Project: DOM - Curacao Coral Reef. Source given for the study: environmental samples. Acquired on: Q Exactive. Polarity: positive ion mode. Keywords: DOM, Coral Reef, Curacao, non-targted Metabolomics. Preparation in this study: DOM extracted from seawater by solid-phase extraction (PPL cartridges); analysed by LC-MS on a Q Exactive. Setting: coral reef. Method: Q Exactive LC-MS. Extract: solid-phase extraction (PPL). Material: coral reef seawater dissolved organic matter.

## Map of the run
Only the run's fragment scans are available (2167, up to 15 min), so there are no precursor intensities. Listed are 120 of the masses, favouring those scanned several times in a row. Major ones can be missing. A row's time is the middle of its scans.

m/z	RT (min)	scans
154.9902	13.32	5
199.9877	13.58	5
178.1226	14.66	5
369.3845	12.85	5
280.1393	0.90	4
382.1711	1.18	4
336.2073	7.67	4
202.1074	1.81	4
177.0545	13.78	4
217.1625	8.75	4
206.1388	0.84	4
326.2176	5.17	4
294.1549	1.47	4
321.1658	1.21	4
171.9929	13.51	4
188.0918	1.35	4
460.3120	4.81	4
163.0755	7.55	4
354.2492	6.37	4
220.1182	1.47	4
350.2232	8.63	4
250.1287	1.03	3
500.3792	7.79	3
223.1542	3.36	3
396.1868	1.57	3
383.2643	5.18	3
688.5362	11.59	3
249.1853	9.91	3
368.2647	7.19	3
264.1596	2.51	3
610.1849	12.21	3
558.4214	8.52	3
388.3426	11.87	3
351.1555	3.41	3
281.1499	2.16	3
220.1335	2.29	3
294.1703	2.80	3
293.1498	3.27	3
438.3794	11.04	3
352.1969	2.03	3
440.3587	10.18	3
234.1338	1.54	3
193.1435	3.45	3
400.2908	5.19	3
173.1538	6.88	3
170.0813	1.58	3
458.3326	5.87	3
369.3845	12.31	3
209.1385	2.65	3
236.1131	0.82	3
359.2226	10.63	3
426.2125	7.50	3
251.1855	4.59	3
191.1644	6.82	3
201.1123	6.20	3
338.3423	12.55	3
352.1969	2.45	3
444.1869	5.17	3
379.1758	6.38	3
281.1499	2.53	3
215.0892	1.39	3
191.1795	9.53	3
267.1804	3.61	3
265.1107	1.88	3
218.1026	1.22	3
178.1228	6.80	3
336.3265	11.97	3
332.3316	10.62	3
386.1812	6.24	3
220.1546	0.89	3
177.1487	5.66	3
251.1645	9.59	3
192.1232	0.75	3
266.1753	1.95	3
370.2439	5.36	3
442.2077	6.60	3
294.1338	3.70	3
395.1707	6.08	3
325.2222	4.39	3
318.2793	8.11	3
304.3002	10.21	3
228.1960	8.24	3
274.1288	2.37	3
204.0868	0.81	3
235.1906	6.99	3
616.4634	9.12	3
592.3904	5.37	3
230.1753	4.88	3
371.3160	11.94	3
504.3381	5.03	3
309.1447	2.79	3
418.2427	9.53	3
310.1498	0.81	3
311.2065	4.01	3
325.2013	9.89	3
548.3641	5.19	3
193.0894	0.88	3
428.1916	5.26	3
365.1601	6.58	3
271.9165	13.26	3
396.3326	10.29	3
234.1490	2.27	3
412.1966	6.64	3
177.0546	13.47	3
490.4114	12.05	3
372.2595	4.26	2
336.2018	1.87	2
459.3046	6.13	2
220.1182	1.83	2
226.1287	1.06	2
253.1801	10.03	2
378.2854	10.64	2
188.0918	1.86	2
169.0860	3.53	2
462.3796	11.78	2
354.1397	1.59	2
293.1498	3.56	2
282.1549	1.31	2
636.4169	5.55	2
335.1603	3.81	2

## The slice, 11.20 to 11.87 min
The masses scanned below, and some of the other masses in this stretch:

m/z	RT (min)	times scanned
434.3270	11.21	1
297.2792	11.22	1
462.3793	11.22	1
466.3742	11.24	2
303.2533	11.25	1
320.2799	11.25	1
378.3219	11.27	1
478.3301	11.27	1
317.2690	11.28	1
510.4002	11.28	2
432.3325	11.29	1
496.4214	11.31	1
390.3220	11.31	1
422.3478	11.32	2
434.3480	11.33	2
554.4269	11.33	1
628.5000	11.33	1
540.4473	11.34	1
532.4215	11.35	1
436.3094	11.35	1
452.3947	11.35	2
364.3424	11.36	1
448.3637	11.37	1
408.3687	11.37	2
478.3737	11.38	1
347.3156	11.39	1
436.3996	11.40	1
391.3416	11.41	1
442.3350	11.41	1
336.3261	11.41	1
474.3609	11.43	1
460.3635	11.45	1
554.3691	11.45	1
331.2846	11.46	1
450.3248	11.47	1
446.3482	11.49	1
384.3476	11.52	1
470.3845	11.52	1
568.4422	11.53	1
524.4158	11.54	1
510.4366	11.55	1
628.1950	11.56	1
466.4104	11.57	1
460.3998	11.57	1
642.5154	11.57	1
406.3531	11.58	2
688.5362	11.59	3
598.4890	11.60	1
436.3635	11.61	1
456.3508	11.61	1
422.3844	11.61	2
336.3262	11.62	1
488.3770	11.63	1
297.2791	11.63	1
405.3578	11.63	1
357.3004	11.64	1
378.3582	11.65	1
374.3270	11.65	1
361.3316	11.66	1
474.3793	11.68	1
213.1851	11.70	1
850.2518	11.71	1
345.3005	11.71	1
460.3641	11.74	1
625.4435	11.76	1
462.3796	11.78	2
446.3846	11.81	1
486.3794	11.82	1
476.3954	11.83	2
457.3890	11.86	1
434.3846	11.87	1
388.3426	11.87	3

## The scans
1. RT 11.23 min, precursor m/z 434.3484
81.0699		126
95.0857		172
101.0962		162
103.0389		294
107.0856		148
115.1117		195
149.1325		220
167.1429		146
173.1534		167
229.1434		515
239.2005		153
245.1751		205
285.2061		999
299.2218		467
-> Likely formula C23H44O6 ([M+NH4]+, ion C23H48NO6+). A better scan would help confirm this. Confidence 0.90.
Peak formulas, by exact mass: 81.0699 C6H9+; 95.0857 C7H11+; 101.0962 C6H13O+; 103.0389 C4H7O3+; 107.0856 C8H11+; 115.1117 C7H15O+; 149.1325 C11H17+; 167.1429 C11H19O+; 173.1534 C10H21O2+; 229.1434 C12H21O4+; 245.1751 C13H25O4+ (loss of C10H23NO2)

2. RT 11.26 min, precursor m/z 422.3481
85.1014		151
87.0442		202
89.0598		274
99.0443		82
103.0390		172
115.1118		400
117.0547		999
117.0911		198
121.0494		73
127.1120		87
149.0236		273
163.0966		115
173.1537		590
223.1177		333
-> Likely formula C22H44O6 ([M+NH4]+, ion C22H48NO6+). Confidence 0.96. Class: Carboxylic acids and derivatives.
Peak formulas, by exact mass: 85.1014 C6H13+; 87.0442 C4H7O2+; 99.0443 C5H7O2+; 103.0390 C4H7O3+; 115.1118 C7H15O+; 117.0547 C5H9O3+; 117.0911 C6H13O2+; 121.0494 C4H9O4+; 127.1120 C8H15O+; 163.0966 C7H15O4+; 173.1537 C10H21O2+; 223.1177 C9H19O6+ (loss of C13H29N)

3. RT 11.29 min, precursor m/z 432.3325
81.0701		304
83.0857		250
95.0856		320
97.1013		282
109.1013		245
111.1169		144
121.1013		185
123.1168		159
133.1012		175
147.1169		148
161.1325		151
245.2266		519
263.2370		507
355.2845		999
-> Tentatively methyl 9,10-diacetyloxyoctadecanoate, CCCCCCCCC(OC(C)=O)C(CCCCCCCC(=O)OC)OC(C)=O or a related isomer (C23H42O6, [M+NH4]+). Confidence 0.51. Class: Fatty Acyls.
Peak formulas, by exact mass: 81.0701 C6H9+; 83.0857 C6H11+; 95.0856 C7H11+; 97.1013 C7H13+; 109.1013 C8H13+; 111.1169 C8H15+; 121.1013 C9H13+; 123.1168 C9H15+; 133.1012 C10H13+; 147.1169 C11H15+; 161.1325 C12H17+; 355.2845 C21H39O4+ (loss of C2H7NO2)
Possible structures for C23H42O6 [M+NH4]+ (probability): 37% methyl 9,10-diacetyloxyoctadecanoate, CCCCCCCCC(OC(C)=O)C(CCCCCCCC(=O)OC)OC(C)=O; 4% methyl 9,13-diacetyloxyoctadecanoate, CCCCCC(CCCC(CCCCCCCC(=O)OC)OC(C)=O)OC(C)=O; 59% other

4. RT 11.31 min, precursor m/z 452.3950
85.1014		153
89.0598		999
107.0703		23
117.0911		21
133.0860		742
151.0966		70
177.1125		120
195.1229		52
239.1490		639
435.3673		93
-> Likely CCCCCCCCCCCCCCOCCOCCOCCOCCOCCO or a close isomer (C24H50O6, [M+NH4]+). Confidence 0.74. Class: Organooxygen compounds.
Peak formulas, by exact mass: 85.1014 C6H13+; 151.0966 C6H15O4+; 195.1229 C8H19O5+; 239.1490 C10H23O6+; 435.3673 C24H51O6+ (loss of NH3)

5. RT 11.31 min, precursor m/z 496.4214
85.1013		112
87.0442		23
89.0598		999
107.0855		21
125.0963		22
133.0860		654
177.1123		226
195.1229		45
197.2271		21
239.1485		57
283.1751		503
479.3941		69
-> Likely formula C26H54O7 ([M+NH4]+, ion C26H58NO7+). Confidence 0.90. Class: Organooxygen compounds.
Peak formulas, by exact mass: 85.1013 C6H13+; 195.1229 C8H19O5+; 239.1485 C10H23O6+; 283.1751 C12H27O7+; 479.3941 C26H55O7+ (loss of NH3)

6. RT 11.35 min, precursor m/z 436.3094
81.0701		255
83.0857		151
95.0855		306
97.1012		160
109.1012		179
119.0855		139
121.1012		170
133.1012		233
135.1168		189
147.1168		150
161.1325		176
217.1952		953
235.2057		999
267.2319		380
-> Tentative formulas, best first: C22H46NO5S+ 0.71. Under C22H46NO5S+: peaks explained: 267.2319 C17H31O2+, 235.2057 C16H27O+, 217.1952 C16H25+, 161.1325 C12H17+, 147.1168 C11H15+, 135.1168 C10H15+, 133.1012 C10H13+, 121.1012 C9H13+, 119.0855 C9H11+, 109.1012 C8H13+, 97.1012 C7H13+, 95.0855 C7H11+, 83.0857 C6H11+, 81.0701 C6H9+.

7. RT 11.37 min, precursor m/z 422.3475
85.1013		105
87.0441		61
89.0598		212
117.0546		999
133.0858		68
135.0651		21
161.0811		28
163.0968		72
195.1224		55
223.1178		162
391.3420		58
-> Tentatively methyl 2-[2-[2-(2-tridecoxyethoxy)ethoxy]ethoxy]acetate, CCCCCCCCCCCCCOCCOCCOCCOCC(=O)OC or a related isomer (C22H44O6, [M+NH4]+). Confidence 0.62. Class: Carboxylic acids and derivatives.
Peak formulas, by exact mass: 85.1013 C6H13+; 87.0441 C4H7O2+; 117.0546 C5H9O3+; 163.0968 C7H15O4+; 195.1224 C8H19O5+; 223.1178 C9H19O6+ (loss of C13H29N)

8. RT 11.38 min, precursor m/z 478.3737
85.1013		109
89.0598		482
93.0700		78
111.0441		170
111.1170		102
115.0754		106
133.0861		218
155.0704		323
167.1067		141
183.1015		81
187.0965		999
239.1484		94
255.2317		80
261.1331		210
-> Likely formula C25H48O7 ([M+NH4]+, ion C25H52NO7+). Confidence 0.95.
Peak formulas, by exact mass: 85.1013 C6H13+; 93.0700 C7H9+; 111.0441 C6H7O2+; 111.1170 C8H15+; 115.0754 C6H11O2+; 155.0704 C8H11O3+; 167.1067 C10H15O2+; 183.1015 C10H15O3+; 187.0965 C9H15O4+; 239.1484 C10H23O6+; 255.2317 C16H31O2+; 261.1331 C12H21O6+

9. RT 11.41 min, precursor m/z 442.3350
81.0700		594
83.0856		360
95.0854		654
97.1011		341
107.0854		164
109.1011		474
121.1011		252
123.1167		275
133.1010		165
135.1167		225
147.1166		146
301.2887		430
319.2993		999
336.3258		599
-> Level 4: C25H47NO3S | [M+H]+.
Peak formulas, by exact mass: 81.0700 C6H9+; 83.0856 C6H11+; 95.0854 C7H11+; 97.1011 C7H13+; 107.0854 C8H11+; 109.1011 C8H13+; 121.1011 C9H13+; 123.1167 C9H15+; 133.1010 C10H13+; 135.1167 C10H15+; 147.1166 C11H15+; 301.2887 C22H37+; 319.2993 C22H39O+ (loss of C3H9NO2S); 336.3258 C22H42NO+ (loss of C3H6O2S)

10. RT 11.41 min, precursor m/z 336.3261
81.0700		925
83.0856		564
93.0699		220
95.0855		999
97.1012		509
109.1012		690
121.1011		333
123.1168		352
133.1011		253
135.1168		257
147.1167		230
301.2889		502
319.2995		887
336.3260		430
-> The ion is C22H42NO+. Confidence 0.99.
Peak formulas, by exact mass: 81.0700 C6H9+; 83.0856 C6H11+; 93.0699 C7H9+; 95.0855 C7H11+; 97.1012 C7H13+; 109.1012 C8H13+; 121.1011 C9H13+; 123.1168 C9H15+; 133.1011 C10H13+; 135.1168 C10H15+; 147.1167 C11H15+; 301.2889 C22H37+ (loss of H2O + NH3); 319.2995 C22H39O+ (loss of NH3); 336.3260 C22H42NO+ precursor

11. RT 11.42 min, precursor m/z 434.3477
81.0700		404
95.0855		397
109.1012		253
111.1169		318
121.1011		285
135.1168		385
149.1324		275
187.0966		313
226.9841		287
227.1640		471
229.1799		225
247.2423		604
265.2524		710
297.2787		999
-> Likely formula C23H44O6 ([M+NH4]+, ion C23H48NO6+). Confidence 0.95.
Peak formulas, by exact mass: 81.0700 C6H9+; 95.0855 C7H11+; 109.1012 C8H13+; 111.1169 C8H15+; 121.1011 C9H13+; 135.1168 C10H15+; 149.1324 C11H17+; 187.0966 C9H15O4+; 227.1640 C13H23O3+; 229.1799 C13H25O3+; 297.2787 C19H37O2+ (loss of C4H11NO4)

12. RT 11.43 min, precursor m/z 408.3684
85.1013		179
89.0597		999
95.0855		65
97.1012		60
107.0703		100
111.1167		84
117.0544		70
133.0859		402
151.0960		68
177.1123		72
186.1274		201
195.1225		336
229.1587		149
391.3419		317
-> Tentatively 2-[2-[2-(2-tetradecoxyethoxy)ethoxy]ethoxy]ethanol, CCCCCCCCCCCCCCOCCOCCOCCOCCO or a related isomer (C22H46O5, [M+NH4]+). Confidence 0.66. Class: Organooxygen compounds.
Peak formulas, by exact mass: 85.1013 C6H13+; 95.0855 C7H11+; 97.1012 C7H13+; 107.0703 C4H11O3+; 111.1167 C8H15+; 117.0544 C5H9O3+; 151.0960 C6H15O4+; 195.1225 C8H19O5+; 391.3419 C22H47O5+ (loss of NH3)

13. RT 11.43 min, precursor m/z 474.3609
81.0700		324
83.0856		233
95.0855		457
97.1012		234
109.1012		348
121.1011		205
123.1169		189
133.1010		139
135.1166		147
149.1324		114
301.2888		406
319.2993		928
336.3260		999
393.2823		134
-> Tentative formulas, best first: C26H52NO4S+ 0.55. The first would be C26H51NO4S as [M+H]+. Under C26H52NO4S+: fragment formulas: 393.2823 C24H41O2S+, 336.3260 C22H42NO+, 319.2993 C22H39O+, 149.1324 C11H17+, 135.1166 C10H15+, 133.1010 C10H13+, 123.1169 C9H15+, 121.1011 C9H13+, 109.1012 C8H13+, 97.1012 C7H13+, 95.0855 C7H11+, 83.0856 C6H11+, 81.0700 C6H9+.

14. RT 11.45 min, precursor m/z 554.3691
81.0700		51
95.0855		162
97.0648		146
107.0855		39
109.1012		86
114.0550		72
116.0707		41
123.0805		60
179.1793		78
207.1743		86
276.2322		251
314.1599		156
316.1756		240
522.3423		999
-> Likely formula C30H51NO8 ([M+H]+, ion C30H52NO8+). Confidence 0.90. Class: Peptidomimetics.
Peak formulas, by exact mass: 81.0700 C6H9+; 95.0855 C7H11+; 97.0648 C6H9O+; 109.1012 C8H13+; 114.0550 C5H8NO2+; 116.0707 C5H10NO2+; 123.0805 C8H11O+; 179.1793 C13H23+; 207.1743 C14H23O+; 276.2322 C18H30NO+; 314.1599 C15H24NO6+; 316.1756 C15H26NO6+; 522.3423 C29H48NO7+ (loss of CH4O)

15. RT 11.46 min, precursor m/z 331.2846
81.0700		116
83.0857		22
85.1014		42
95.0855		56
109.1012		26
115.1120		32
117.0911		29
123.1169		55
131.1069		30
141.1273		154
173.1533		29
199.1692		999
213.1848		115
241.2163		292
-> Likely formula C19H38O4 ([M+H]+, ion C19H39O4+). Confidence 0.99. Class: Fatty Acyls.
Peak formulas, by exact mass: 81.0700 C6H9+; 85.1014 C6H13+; 95.0855 C7H11+; 123.1169 C9H15+; 141.1273 C9H17O+ (loss of C10H22O3); 199.1692 C12H23O2+ (loss of C7H16O2); 213.1848 C13H25O2+ (loss of C6H14O2); 241.2163 C15H29O2+ (loss of C4H10O2)

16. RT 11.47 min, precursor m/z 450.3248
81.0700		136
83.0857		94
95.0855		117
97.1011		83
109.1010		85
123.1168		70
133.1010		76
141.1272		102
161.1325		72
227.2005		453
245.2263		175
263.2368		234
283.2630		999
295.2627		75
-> Tentative composition C23H48NO5S+. Confidence 0.73.
Peak formulas, by exact mass: 81.0700 C6H9+; 83.0857 C6H11+; 95.0855 C7H11+; 97.1011 C7H13+; 109.1010 C8H13+; 123.1168 C9H15+; 133.1010 C10H13+; 141.1272 C9H17O+; 161.1325 C12H17+; 227.2005 C14H27O2+; 245.2263 C18H29+; 283.2630 C18H35O2+ (loss of C5H13NO3S); 295.2627 C19H35O2+

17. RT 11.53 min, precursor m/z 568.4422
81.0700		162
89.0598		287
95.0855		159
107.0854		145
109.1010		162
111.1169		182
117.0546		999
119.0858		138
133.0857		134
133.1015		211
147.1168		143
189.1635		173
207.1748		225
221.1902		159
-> Likely formula C29H58O9 ([M+NH4]+, ion C29H62NO9+). Confidence 0.90. Class: Carboxylic acids and derivatives. A better scan would help confirm this.
Peak formulas, by exact mass: 81.0700 C6H9+; 89.0598 C4H9O2+; 95.0855 C7H11+; 107.0854 C8H11+; 109.1010 C8H13+; 111.1169 C8H15+; 117.0546 C5H9O3+; 119.0858 C9H11+; 133.0857 C6H13O3+; 133.1015 C10H13+; 147.1168 C11H15+; 189.1635 C14H21+; 207.1748 C14H23O+; 221.1902 C15H25O+
Possible structures for C29H58O9 [M+NH4]+ (probability): 19% CCCCCCCCCCCCCCOCCOCCOCCOCCOCCOCCOCC(=O)OC (in silico); 81% other

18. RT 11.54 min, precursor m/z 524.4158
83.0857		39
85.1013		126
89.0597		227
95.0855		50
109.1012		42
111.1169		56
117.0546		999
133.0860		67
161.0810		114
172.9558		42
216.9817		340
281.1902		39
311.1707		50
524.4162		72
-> Likely formula C27H54O8 ([M+NH4]+, ion C27H58NO8+). Confidence 0.94. Class: Carboxylic acids and derivatives.
Peak formulas, by exact mass: 85.1013 C6H13+; 95.0855 C7H11+; 109.1012 C8H13+; 111.1169 C8H15+; 117.0546 C5H9O3+; 161.0810 C7H13O4+; 311.1707 C13H27O8+; 524.4162 C27H58NO8+ precursor
Possible structures for C27H54O8 [M+NH4]+ (probability): 21% CCCCCCCCCCCCCCOCCOCCOCCOCCOCCOCC(=O)OC (in silico); 79% other

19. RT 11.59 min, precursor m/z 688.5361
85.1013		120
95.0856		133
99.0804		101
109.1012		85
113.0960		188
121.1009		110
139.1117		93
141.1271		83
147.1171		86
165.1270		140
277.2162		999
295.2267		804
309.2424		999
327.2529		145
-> Likely formula C38H70O9 ([M+NH4]+, ion C38H74NO9+). A better scan would help confirm this. Confidence 0.81.
Peak formulas, by exact mass: 85.1013 C6H13+; 95.0856 C7H11+; 99.0804 C6H11O+; 109.1012 C8H13+; 113.0960 C7H13O+; 121.1009 C9H13+; 139.1117 C9H15O+; 141.1271 C9H17O+; 147.1171 C11H15+; 165.1270 C11H17O+; 277.2162 C18H29O2+; 295.2267 C18H31O3+; 309.2424 C19H33O3+; 327.2529 C19H35O4+

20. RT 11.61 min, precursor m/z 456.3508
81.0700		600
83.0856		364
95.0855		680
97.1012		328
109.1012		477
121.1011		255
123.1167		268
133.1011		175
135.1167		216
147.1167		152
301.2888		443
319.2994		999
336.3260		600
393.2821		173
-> Tentative composition C26H50NO3S+. Confidence 0.52.
Peak formulas, by exact mass: 81.0700 C6H9+; 83.0856 C6H11+; 95.0855 C7H11+; 97.1012 C7H13+; 109.1012 C8H13+; 121.1011 C9H13+; 123.1167 C9H15+; 133.1011 C10H13+; 135.1167 C10H15+; 147.1167 C11H15+; 301.2888 C22H37+; 319.2994 C22H39O+ (loss of C4H11NO2S); 336.3260 C22H42NO+ (loss of C4H8O2S); 393.2821 C24H41O2S+

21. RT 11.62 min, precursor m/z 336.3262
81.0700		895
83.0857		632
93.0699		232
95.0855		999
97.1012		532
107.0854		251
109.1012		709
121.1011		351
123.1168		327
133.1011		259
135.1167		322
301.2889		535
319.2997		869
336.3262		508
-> The ion is C22H42NO+. Confidence 0.99.
Peak formulas, by exact mass: 81.0700 C6H9+; 83.0857 C6H11+; 93.0699 C7H9+; 95.0855 C7H11+; 97.1012 C7H13+; 107.0854 C8H11+; 109.1012 C8H13+; 121.1011 C9H13+; 123.1168 C9H15+; 133.1011 C10H13+; 135.1167 C10H15+; 301.2889 C22H37+ (loss of H2O + NH3); 319.2997 C22H39O+ (loss of NH3); 336.3262 C22H42NO+ precursor

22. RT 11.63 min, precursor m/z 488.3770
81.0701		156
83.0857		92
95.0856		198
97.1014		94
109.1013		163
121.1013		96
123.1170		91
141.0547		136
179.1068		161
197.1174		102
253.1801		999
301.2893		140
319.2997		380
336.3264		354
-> Tentative composition C27H54NO4S+. Confidence 0.81.
Peak formulas, by exact mass: 81.0701 C6H9+; 83.0857 C6H11+; 95.0856 C7H11+; 97.1014 C7H13+; 109.1013 C8H13+; 121.1013 C9H13+; 123.1170 C9H15+; 141.0547 C7H9O3+; 179.1068 C11H15O2+; 197.1174 C11H17O3+; 253.1801 C15H25O3+; 319.2997 C22H39O+; 336.3264 C22H42NO+ (loss of C5H12O3S)

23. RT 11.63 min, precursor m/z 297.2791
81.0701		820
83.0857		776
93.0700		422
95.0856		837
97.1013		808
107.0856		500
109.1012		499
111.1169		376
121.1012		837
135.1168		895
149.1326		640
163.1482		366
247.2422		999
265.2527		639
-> The ion is C19H37O2+. Confidence 1.00. Class: Fatty Acyls.
Peak formulas, by exact mass: 81.0701 C6H9+; 83.0857 C6H11+; 93.0700 C7H9+; 95.0856 C7H11+; 97.1013 C7H13+; 107.0856 C8H11+; 109.1012 C8H13+ (loss of C11H24O2); 111.1169 C8H15+ (loss of C11H22O2); 121.1012 C9H13+; 135.1168 C10H15+; 149.1326 C11H17+; 163.1482 C12H19+; 247.2422 C18H31+; 265.2527 C18H33O+ (loss of CH4O)

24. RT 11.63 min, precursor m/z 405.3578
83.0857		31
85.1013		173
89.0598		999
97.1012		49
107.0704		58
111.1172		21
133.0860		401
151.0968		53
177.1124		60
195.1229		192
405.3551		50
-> The ion is C23H49O5+. Confidence 1.00. Class: Organooxygen compounds.
Peak formulas, by exact mass: 85.1013 C6H13+; 97.1012 C7H13+; 107.0704 C4H11O3+; 151.0968 C6H15O4+; 195.1229 C8H19O5+; 405.3551 C23H49O5+ precursor

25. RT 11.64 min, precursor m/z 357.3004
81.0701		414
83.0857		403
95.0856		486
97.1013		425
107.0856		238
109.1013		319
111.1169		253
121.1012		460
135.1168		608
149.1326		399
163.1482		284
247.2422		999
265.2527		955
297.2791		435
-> C21H40O4, seen as [M+H]+: MG 18:1. The chain is known only by its carbons and double bonds. Compound class: monoacylglycerol.
Peak formulas, by exact mass: 81.0701 C6H9+; 83.0857 C6H11+; 95.0856 C7H11+; 97.1013 C7H13+; 107.0856 C8H11+; 109.1013 C8H13+; 111.1169 C8H15+; 121.1012 C9H13+; 135.1168 C10H15+; 149.1326 C11H17+; 163.1482 C12H19+; 247.2422 C18H31+; 265.2527 C18H33O+ (loss of C3H8O3)

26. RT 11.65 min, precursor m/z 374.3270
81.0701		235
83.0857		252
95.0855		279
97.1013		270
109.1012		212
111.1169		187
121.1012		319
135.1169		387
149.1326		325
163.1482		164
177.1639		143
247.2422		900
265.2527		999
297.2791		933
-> Appears at about the same time as scan 25, and the two masses fit one molecule, C21H40O4, as [M+H]+ there and [M+NH4]+ here. So this ion is probably C21H44NO4+.
Peak formulas, by exact mass: 81.0701 C6H9+; 83.0857 C6H11+; 95.0855 C7H11+; 97.1013 C7H13+; 109.1012 C8H13+; 111.1169 C8H15+; 121.1012 C9H13+; 135.1169 C10H15+; 149.1326 C11H17+; 163.1482 C12H19+; 177.1639 C13H21+; 247.2422 C18H31+; 265.2527 C18H33O+; 297.2791 C19H37O2+ (loss of C2H7NO2)

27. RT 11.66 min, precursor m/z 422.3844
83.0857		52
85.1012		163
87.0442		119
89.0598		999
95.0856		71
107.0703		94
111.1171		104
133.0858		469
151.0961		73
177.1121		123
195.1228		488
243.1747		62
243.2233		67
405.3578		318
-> Tentatively 2-[2-[2-(2-pentadecoxyethoxy)ethoxy]ethoxy]ethanol, CCCCCCCCCCCCCCCOCCOCCOCCOCCO or a related isomer (C23H48O5, [M+NH4]+). Confidence 0.50. Class: Organooxygen compounds.
Peak formulas, by exact mass: 83.0857 C6H11+; 85.1012 C6H13+; 87.0442 C4H7O2+; 95.0856 C7H11+; 107.0703 C4H11O3+; 111.1171 C8H15+; 151.0961 C6H15O4+; 195.1228 C8H19O5+; 405.3578 C23H49O5+ (loss of NH3)

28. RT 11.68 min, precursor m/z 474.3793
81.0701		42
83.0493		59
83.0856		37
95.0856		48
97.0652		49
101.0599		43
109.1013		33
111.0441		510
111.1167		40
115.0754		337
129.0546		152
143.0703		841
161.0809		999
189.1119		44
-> The ion is C26H52NO6+. Confidence 0.96. Class: Fatty Acyls.
Peak formulas, by exact mass: 81.0701 C6H9+; 83.0493 C5H7O+; 95.0856 C7H11+; 97.0652 C6H9O+; 101.0599 C5H9O2+; 111.0441 C6H7O2+; 115.0754 C6H11O2+; 129.0546 C6H9O3+; 143.0703 C7H11O3+; 161.0809 C7H13O4+; 189.1119 C9H17O4+

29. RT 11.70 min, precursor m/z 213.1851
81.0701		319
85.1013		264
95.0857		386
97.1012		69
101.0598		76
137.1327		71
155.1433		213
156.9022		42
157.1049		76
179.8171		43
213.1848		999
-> The ion is C13H25O2+. May be an in-source fragment. Confidence 1.00.
Peak formulas, by exact mass: 81.0701 C6H9+ (loss of C7H16O2); 85.1013 C6H13+ (loss of C7H12O2); 95.0857 C7H11+ (loss of C6H14O2); 97.1012 C7H13+ (loss of C6H12O2); 101.0598 C5H9O2+ (loss of C8H16); 137.1327 C10H17+ (loss of C3H8O2); 155.1433 C10H19O+ (loss of C3H6O); 213.1848 C13H25O2+ precursor

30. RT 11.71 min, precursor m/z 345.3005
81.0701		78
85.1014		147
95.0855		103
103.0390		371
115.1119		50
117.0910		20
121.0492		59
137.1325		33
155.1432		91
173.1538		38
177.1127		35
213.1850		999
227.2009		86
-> Likely formula C20H40O4 ([M+H]+, ion C20H41O4+). Confidence 0.77. Class: Fatty Acyls.
Peak formulas, by exact mass: 81.0701 C6H9+; 85.1014 C6H13+; 95.0855 C7H11+; 103.0390 C4H7O3+; 115.1119 C7H15O+; 121.0492 C4H9O4+; 155.1432 C10H19O+ (loss of C10H22O3); 213.1850 C13H25O2+ (loss of C7H16O2); 227.2009 C14H27O2+ (loss of C6H14O2)

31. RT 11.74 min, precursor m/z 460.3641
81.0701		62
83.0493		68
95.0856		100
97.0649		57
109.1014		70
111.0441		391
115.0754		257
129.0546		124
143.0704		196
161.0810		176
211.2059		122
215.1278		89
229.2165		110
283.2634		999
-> Likely formula C25H46O6 ([M+NH4]+, ion C25H50NO6+). Confidence 0.99. Class: Fatty Acyls.
Peak formulas, by exact mass: 81.0701 C6H9+; 83.0493 C5H7O+; 95.0856 C7H11+; 97.0649 C6H9O+; 109.1014 C8H13+; 111.0441 C6H7O2+; 115.0754 C6H11O2+; 129.0546 C6H9O3+; 143.0704 C7H11O3+; 161.0810 C7H13O4+; 211.2059 C14H27O+; 215.1278 C11H19O4+; 229.2165 C14H29O2+; 283.2634 C18H35O2+ (loss of C7H15NO4)

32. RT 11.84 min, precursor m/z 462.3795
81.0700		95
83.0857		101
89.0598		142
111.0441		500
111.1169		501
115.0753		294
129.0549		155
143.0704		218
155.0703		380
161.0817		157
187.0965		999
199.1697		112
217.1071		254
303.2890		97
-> Likely formula C25H48O6 ([M+NH4]+, ion C25H52NO6+). Confidence 0.93.
Peak formulas, by exact mass: 81.0700 C6H9+; 83.0857 C6H11+; 111.0441 C6H7O2+; 111.1169 C8H15+; 115.0753 C6H11O2+; 129.0549 C6H9O3+; 143.0704 C7H11O3+; 155.0703 C8H11O3+; 161.0817 C7H13O4+; 187.0965 C9H15O4+; 199.1697 C12H23O2+; 217.1071 C10H17O5+; 303.2890 C18H39O3+ (loss of C7H13NO3)

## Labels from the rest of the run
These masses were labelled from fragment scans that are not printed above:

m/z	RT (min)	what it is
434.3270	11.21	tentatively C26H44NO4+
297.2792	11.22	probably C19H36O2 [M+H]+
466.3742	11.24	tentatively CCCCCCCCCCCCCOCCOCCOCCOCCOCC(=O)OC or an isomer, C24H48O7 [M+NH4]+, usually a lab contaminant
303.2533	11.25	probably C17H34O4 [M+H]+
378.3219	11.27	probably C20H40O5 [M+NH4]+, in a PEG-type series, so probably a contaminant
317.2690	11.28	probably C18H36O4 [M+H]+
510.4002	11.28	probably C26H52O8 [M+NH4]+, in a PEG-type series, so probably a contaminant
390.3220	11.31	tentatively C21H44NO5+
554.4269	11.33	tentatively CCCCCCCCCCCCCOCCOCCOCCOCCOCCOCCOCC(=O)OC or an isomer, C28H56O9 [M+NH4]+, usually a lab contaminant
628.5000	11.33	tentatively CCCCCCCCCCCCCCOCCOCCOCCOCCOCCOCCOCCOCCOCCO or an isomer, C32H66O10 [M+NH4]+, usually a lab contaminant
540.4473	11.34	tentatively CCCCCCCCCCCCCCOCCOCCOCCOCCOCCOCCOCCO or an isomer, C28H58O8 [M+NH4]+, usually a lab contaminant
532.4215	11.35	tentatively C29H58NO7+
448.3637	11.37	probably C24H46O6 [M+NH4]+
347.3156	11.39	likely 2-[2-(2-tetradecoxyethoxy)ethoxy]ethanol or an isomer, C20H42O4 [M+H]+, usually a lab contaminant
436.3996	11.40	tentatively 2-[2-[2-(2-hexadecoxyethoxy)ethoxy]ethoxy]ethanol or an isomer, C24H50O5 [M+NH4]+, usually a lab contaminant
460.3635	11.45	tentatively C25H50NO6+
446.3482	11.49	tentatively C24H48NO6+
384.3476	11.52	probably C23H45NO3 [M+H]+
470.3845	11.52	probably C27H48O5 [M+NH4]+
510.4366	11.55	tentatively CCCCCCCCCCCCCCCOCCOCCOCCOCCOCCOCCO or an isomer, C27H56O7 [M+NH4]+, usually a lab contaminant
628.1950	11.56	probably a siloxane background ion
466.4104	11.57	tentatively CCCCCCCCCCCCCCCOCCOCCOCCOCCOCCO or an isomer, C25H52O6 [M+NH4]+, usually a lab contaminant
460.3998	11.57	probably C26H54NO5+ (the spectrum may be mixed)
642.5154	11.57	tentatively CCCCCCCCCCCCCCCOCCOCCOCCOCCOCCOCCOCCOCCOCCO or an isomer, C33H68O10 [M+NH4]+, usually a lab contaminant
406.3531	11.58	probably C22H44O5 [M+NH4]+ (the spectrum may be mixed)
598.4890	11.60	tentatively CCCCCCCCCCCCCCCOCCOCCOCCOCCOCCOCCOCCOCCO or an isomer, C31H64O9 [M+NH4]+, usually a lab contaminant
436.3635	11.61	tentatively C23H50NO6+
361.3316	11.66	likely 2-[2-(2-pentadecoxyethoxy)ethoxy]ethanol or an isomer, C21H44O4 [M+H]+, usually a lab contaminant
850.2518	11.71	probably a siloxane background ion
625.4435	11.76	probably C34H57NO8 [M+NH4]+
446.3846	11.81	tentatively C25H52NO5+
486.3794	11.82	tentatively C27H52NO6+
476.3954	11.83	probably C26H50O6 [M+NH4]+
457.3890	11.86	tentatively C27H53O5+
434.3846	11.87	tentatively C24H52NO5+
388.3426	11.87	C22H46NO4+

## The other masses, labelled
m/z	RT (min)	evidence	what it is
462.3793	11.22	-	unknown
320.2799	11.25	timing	probably [M+NH4]+ of the molecule that gives 303.2533 (C17H34O4)
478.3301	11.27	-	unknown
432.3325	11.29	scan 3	tentatively methyl 9,10-diacetyloxyoctadecanoate or an isomer, C23H42O6 [M+NH4]+
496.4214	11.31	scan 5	probably C26H54O7 [M+NH4]+, in a PEG-type series, so probably a contaminant
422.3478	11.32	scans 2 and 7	tentatively methyl 2-[2-[2-(2-tridecoxyethoxy)ethoxy]ethoxy]acetate or an isomer, C22H44O6 [M+NH4]+, usually a lab contaminant
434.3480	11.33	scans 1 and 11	probably C23H44O6 [M+NH4]+
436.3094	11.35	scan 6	unknown
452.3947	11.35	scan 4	likely CCCCCCCCCCCCCCOCCOCCOCCOCCOCCO or an isomer, C24H50O6 [M+NH4]+, usually a lab contaminant
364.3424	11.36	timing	probably [M+NH4]+ of the molecule that gives 347.3156 (likely 2-[2-(2-tetradecoxyethoxy)ethoxy]ethanol or an isomer), usually a lab contaminant
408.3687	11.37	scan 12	tentatively 2-[2-[2-(2-tetradecoxyethoxy)ethoxy]ethoxy]ethanol or an isomer, C22H46O5 [M+NH4]+, usually a lab contaminant
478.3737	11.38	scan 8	probably C25H48O7 [M+NH4]+
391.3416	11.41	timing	probably [M+H]+ of the molecule that gives 408.3687 (C22H46O5), usually a lab contaminant
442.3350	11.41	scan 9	probably C25H47NO3S [M+H]+
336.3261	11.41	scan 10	C22H42NO+
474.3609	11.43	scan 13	unknown
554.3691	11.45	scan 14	probably C30H51NO8 [M+H]+
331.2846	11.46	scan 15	probably C19H38O4 [M+H]+
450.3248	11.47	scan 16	tentatively C23H48NO5S+
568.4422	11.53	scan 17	probably C29H58O9 [M+NH4]+
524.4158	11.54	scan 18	probably C27H54O8 [M+NH4]+
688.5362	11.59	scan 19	probably C38H70O9 [M+NH4]+
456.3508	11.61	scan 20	tentatively C26H50NO3S+
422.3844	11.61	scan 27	tentatively 2-[2-[2-(2-pentadecoxyethoxy)ethoxy]ethoxy]ethanol or an isomer, C23H48O5 [M+NH4]+, usually a lab contaminant
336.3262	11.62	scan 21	C22H42NO+
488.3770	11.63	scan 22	tentatively C27H54NO4S+
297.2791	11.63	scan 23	C19H37O2+
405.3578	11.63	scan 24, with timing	probably [M+H]+ of the molecule that gives 422.3844 (C23H48O5), usually a lab contaminant
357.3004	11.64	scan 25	putatively MG 18:1, C21H40O4 [M+H]+
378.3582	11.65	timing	probably [M+NH4]+ of the molecule that gives 361.3316 (likely 2-[2-(2-pentadecoxyethoxy)ethoxy]ethanol or an isomer), usually a lab contaminant
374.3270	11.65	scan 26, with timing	probably [M+NH4]+ of the molecule that gives 357.3004 (putatively MG 18:1)
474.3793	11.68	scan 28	C26H52NO6+
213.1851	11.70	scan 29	C13H25O2+
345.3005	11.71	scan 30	probably C20H40O4 [M+H]+
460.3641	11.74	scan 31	probably C25H46O6 [M+NH4]+
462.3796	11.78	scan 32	probably C25H48O6 [M+NH4]+

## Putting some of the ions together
- At 11.25 min, 2 masses probably come from one molecule, C17H34O4: 303.2533 [M+H]+ and 320.2799 [M+NH4]+.
- At 11.37 min, 2 masses probably come from one molecule, tentatively 2-[2-[2-(2-tetradecoxyethoxy)ethoxy]ethoxy]ethanol or an isomer (C22H46O5), usually a lab contaminant: 408.3687 [M+NH4]+ and 391.3416 [M+H]+.
- At 11.39 min, 2 masses probably come from one molecule, likely 2-[2-(2-tetradecoxyethoxy)ethoxy]ethanol or an isomer (C20H42O4), usually a lab contaminant: 347.3156 [M+H]+ and 364.3424 [M+NH4]+.
- At 11.61 min, 2 masses probably come from one molecule, tentatively 2-[2-[2-(2-pentadecoxyethoxy)ethoxy]ethoxy]ethanol or an isomer (C23H48O5), usually a lab contaminant: 422.3844 [M+NH4]+ and 405.3578 [M+H]+.
- At 11.64 min, 2 masses probably come from one molecule, putatively MG 18:1 (C21H40O4): 357.3004 [M+H]+ and 374.3270 [M+NH4]+.
- At 11.66 min, 2 masses probably come from one molecule, likely 2-[2-(2-pentadecoxyethoxy)ethoxy]ethanol or an isomer (C21H44O4), usually a lab contaminant: 361.3316 [M+H]+ and 378.3582 [M+NH4]+.